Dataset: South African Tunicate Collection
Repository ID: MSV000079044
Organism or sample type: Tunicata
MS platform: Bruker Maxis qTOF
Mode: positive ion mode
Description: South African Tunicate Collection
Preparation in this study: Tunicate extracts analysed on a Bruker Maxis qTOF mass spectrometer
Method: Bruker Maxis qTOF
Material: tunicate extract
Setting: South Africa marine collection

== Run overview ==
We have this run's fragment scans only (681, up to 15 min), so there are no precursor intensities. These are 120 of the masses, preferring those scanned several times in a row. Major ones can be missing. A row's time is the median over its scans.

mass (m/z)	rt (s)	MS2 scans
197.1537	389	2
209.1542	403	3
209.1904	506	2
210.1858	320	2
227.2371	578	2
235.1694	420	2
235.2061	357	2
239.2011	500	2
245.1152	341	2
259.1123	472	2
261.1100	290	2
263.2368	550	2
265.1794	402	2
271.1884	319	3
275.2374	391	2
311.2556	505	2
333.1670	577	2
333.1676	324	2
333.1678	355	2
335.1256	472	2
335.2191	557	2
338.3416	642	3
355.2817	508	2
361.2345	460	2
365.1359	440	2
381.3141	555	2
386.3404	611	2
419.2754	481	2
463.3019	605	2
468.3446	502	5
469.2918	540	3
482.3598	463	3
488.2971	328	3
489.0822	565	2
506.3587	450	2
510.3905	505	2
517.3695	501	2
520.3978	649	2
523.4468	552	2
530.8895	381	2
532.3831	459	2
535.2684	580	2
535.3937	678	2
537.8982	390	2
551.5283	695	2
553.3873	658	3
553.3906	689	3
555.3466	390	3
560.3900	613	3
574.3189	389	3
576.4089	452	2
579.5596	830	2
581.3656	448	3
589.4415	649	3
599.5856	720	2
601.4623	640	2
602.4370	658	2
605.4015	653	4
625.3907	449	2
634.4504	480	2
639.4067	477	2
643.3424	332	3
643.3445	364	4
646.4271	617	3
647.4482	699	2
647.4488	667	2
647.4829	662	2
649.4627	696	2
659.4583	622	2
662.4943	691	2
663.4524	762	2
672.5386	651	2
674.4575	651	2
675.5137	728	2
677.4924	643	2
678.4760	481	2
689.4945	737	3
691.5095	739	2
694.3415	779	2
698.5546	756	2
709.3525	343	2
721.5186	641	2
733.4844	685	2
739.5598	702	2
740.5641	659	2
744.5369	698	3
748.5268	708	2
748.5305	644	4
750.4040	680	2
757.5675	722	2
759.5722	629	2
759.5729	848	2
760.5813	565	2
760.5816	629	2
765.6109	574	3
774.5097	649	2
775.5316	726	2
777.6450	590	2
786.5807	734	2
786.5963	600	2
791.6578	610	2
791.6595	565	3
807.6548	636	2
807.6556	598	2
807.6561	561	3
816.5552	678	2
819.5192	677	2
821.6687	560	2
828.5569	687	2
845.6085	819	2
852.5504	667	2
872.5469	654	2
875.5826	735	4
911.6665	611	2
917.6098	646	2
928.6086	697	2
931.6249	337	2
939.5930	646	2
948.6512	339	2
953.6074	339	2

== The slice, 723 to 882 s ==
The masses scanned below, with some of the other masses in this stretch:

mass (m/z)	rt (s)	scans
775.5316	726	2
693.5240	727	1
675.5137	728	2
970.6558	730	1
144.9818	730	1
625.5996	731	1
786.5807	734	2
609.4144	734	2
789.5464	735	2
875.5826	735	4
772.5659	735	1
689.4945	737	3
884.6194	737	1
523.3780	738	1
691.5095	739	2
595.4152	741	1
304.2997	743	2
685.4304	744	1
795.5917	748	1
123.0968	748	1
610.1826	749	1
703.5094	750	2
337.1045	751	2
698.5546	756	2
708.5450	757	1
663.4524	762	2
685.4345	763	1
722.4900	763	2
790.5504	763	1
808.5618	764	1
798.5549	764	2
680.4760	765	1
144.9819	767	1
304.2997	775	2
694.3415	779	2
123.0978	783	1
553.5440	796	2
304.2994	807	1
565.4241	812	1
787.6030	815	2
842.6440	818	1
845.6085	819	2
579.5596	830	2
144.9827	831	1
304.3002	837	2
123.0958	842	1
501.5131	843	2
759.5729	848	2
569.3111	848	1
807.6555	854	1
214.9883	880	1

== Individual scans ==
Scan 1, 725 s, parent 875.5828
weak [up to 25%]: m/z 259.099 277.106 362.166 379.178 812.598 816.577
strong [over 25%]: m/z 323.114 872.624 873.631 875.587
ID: Best ion formula, uncertain: C48H84NaO12+.

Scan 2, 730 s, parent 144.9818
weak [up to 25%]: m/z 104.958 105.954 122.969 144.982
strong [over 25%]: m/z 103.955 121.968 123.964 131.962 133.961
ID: Likely inorganic or metal-containing ion.

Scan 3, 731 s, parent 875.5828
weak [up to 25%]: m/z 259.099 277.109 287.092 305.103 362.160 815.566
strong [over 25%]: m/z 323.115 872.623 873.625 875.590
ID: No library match. No formula scored well. Losses from the precursor: C2H4O2 to 815.566.

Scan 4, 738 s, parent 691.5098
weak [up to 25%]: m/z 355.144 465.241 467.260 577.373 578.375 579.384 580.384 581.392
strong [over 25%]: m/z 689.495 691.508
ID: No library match. Candidate ion formulas, none certain: C48H67O3+, score 0.11.

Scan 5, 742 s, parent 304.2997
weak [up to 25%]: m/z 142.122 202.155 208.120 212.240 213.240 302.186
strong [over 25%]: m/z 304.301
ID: Composition C21H38N+; not identified further. A better scan would help confirm this.

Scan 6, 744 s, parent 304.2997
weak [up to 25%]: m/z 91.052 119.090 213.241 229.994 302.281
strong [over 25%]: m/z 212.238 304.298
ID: [M]+ of C21H38N; probably Benzododecinium, CCCCCCCCCCCC[N+](C)(C)Cc1ccccc1 or a near isomer.
Chance of each structure for C21H38N [M]+:
Benzododecinium, CCCCCCCCCCCC[N+](C)(C)Cc1ccccc1 (0.46)
not listed (0.54)
Assigned peaks:
212.238 C14H30N+ loss of C7H8
304.298 C21H38N+ (precursor)

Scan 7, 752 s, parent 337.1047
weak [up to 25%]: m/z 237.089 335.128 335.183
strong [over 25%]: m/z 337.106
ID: Best ion formula, uncertain: C18H18NaO5+.

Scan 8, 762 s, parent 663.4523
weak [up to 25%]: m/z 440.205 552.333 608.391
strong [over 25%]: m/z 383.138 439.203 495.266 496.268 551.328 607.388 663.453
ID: Tris(2,4-di-tert-butylphenyl)phosphate, C42H63O4P, [M+H]+, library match (level 2). SMILES c1(C(C)(C)C)cc(C(C)(C)C)ccc1OP(=O)(Oc1ccc(C(C)(C)C)cc1C(C)(C)C)Oc1ccc(C(C)(C)C)cc1C(C)(C)C. Belongs to Organic acids and derivatives > Organic phosphoric acids and derivatives.
Assigned peaks:
383.138 C22H24O4P+
439.203 C26H32O4P+
495.266 C30H40O4P+ loss of C12H24
551.328 C34H48O4P+ loss of C8H16
607.388 C38H56O4P+ loss of C4H8
663.453 C42H64O4P+ (precursor)

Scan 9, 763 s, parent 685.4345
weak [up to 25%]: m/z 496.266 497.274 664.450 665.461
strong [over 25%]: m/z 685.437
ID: Appears at about the same time as scan 8, and the two masses fit one molecule, C42H63O4P, as [M+H]+ there and [M+Na]+ here. That would make the ion C42H63NaO4P+.

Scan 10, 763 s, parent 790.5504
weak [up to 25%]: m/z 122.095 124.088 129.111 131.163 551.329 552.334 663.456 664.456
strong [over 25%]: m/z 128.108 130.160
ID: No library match. No formula scored well. Low-mass fragments fit 130.160 C8H20N+, 128.108 C7H14NO+.

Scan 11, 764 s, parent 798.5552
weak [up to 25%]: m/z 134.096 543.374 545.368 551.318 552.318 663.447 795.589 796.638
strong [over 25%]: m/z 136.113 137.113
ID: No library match. No formula scored well. Low-mass fragments fit 136.113 C9H14N+, 134.096 C9H12N+.

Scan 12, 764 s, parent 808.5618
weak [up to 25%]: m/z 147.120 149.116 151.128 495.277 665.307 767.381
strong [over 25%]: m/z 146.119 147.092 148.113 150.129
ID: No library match. No formula scored well. Low-mass fragments fit 150.129 C10H16N+, 148.113 C10H14N+, 146.119 C7H16NO2+.

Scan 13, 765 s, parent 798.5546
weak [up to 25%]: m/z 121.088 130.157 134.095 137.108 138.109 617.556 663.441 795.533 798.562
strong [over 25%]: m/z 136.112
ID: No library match. No formula scored well. Low-mass fragments fit 137.108 C8H13N2+, 136.112 C9H14N+.

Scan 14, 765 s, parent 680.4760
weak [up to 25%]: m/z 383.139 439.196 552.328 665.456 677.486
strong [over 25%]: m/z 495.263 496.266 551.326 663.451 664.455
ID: Comes out with scan 8, and together they fit one molecule, C42H63O4P, as [M+H]+ there and [M+NH4]+ here. So this ion is probably C42H67NO4P+.
Assigned peaks:
383.139 C22H24O4P+
495.263 C30H40O4P+ loss of C12H27N
551.326 C34H48O4P+ loss of C8H19N
663.451 C42H64O4P+ loss of NH3

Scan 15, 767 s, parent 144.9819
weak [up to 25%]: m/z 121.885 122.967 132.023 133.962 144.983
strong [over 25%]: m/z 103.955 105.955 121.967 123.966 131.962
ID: Likely inorganic or metal-containing ion.

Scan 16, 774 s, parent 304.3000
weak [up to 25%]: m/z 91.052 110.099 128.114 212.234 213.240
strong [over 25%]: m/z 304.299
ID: Composition C21H38N+; not identified further.

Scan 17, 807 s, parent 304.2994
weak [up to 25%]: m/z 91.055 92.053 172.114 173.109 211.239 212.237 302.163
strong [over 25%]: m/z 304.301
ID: Composition C21H38N+; not identified further. Likely class: Benzene and substituted derivatives. A better scan would help confirm this.
Assigned peaks:
91.055 C7H7+
212.237 C14H30N+ loss of C7H8
304.301 C21H38N+ (precursor)

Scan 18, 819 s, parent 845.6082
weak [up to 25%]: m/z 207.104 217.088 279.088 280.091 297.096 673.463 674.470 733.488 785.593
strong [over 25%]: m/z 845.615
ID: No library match. No formula scored well. Losses from the precursor: C2H4O2 to 785.593.

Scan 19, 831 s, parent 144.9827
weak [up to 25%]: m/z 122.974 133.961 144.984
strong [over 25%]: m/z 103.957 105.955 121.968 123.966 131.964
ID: Likely inorganic or metal-containing ion.

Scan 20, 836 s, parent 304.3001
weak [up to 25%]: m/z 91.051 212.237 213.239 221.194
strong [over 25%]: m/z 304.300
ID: [M]+ of C21H38N; probably Benzododecinium, CCCCCCCCCCCC[N+](C)(C)Cc1ccccc1 or a near isomer. Likely class: Benzene and substituted derivatives.
Chance of each structure for C21H38N [M]+:
Benzododecinium, CCCCCCCCCCCC[N+](C)(C)Cc1ccccc1 (0.47)
not listed (0.53)
Assigned peaks:
212.237 C14H30N+ loss of C7H8
304.300 C21H38N+ (precursor)

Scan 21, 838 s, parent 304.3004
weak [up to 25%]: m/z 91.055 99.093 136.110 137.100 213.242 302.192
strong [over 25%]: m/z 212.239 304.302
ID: Composition C21H38N+; not identified further. Likely class: Benzene and substituted derivatives. A better scan would help confirm this.
Assigned peaks:
91.055 C7H7+
212.239 C14H30N+ loss of C7H8
304.302 C21H38N+ (precursor)

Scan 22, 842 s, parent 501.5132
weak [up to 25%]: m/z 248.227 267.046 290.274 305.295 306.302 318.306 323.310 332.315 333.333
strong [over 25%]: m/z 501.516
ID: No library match. Candidate ion formulas, none certain: C34H65N2+, score 0.78. If right, neutral C34H64N2, [M+H]+.

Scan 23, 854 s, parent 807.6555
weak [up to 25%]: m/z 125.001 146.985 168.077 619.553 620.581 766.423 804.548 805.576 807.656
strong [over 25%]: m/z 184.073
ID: Ion C44H92N2O8P+, likely [M+NH4]+ of C44H88NO8P; structure open.
Assigned peaks:
125.001 C2H6O4P+
146.985 C4H4O4P+
184.073 C5H15NO4P+
807.656 C44H92N2O8P+ (precursor)

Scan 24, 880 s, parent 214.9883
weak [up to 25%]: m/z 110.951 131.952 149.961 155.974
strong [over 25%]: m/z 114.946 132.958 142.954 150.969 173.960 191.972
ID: Likely inorganic or metal-containing ion.

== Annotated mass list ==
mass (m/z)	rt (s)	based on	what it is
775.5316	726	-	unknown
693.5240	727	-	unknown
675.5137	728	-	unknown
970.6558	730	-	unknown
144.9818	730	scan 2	probably an inorganic or metal-containing ion
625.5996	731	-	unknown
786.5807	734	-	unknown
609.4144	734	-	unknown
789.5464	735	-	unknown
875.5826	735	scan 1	tentatively C48H84NaO12+
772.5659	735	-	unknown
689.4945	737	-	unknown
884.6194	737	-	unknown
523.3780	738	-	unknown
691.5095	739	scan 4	unknown
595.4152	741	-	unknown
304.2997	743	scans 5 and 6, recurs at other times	likely Benzododecinium or an isomer, C21H38N [M]+, usually a lab contaminant (perhaps background, or a peak's tail)
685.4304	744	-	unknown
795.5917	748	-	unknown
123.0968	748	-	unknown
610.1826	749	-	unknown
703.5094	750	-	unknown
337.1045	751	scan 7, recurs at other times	tentatively C18H18NaO5+ (perhaps background, or a peak's tail)
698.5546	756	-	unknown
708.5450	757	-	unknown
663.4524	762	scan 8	putatively Tris(2,4-di-tert-butylphenyl)phosphate, C42H63O4P [M+H]+, usually a lab contaminant
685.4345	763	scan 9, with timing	probably [M+Na]+ of the molecule that gives 663.4524 (putatively Tris(2,4-di-tert-butylphenyl)phosphate), usually a lab contaminant
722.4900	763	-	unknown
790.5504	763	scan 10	unknown
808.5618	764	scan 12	unknown
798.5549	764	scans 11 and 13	unknown
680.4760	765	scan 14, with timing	probably [M+NH4]+ of the molecule that gives 663.4524 (putatively Tris(2,4-di-tert-butylphenyl)phosphate), usually a lab contaminant
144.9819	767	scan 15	probably an inorganic or metal-containing ion
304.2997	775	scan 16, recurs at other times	probably C21H38N+ (perhaps background, or a peak's tail)
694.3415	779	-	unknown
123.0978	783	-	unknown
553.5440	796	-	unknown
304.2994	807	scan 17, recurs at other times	probably C21H38N+ (perhaps background, or a peak's tail)
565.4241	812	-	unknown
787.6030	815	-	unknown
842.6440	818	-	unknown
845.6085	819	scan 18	unknown
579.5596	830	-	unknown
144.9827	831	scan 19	probably an inorganic or metal-containing ion
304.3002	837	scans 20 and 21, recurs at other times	likely Benzododecinium or an isomer, C21H38N [M]+, usually a lab contaminant (perhaps background, or a peak's tail)
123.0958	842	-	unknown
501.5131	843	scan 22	unknown
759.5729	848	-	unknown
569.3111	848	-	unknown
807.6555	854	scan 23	probably C44H88NO8P [M+NH4]+
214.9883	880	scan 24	probably an inorganic or metal-containing ion

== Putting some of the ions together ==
- At 762 s, 3 masses probably come from one molecule, putatively Tris(2,4-di-tert-butylphenyl)phosphate (C42H63O4P), usually a lab contaminant: 663.4524 [M+H]+, 685.4345 [M+Na]+ and 680.4760 [M+NH4]+.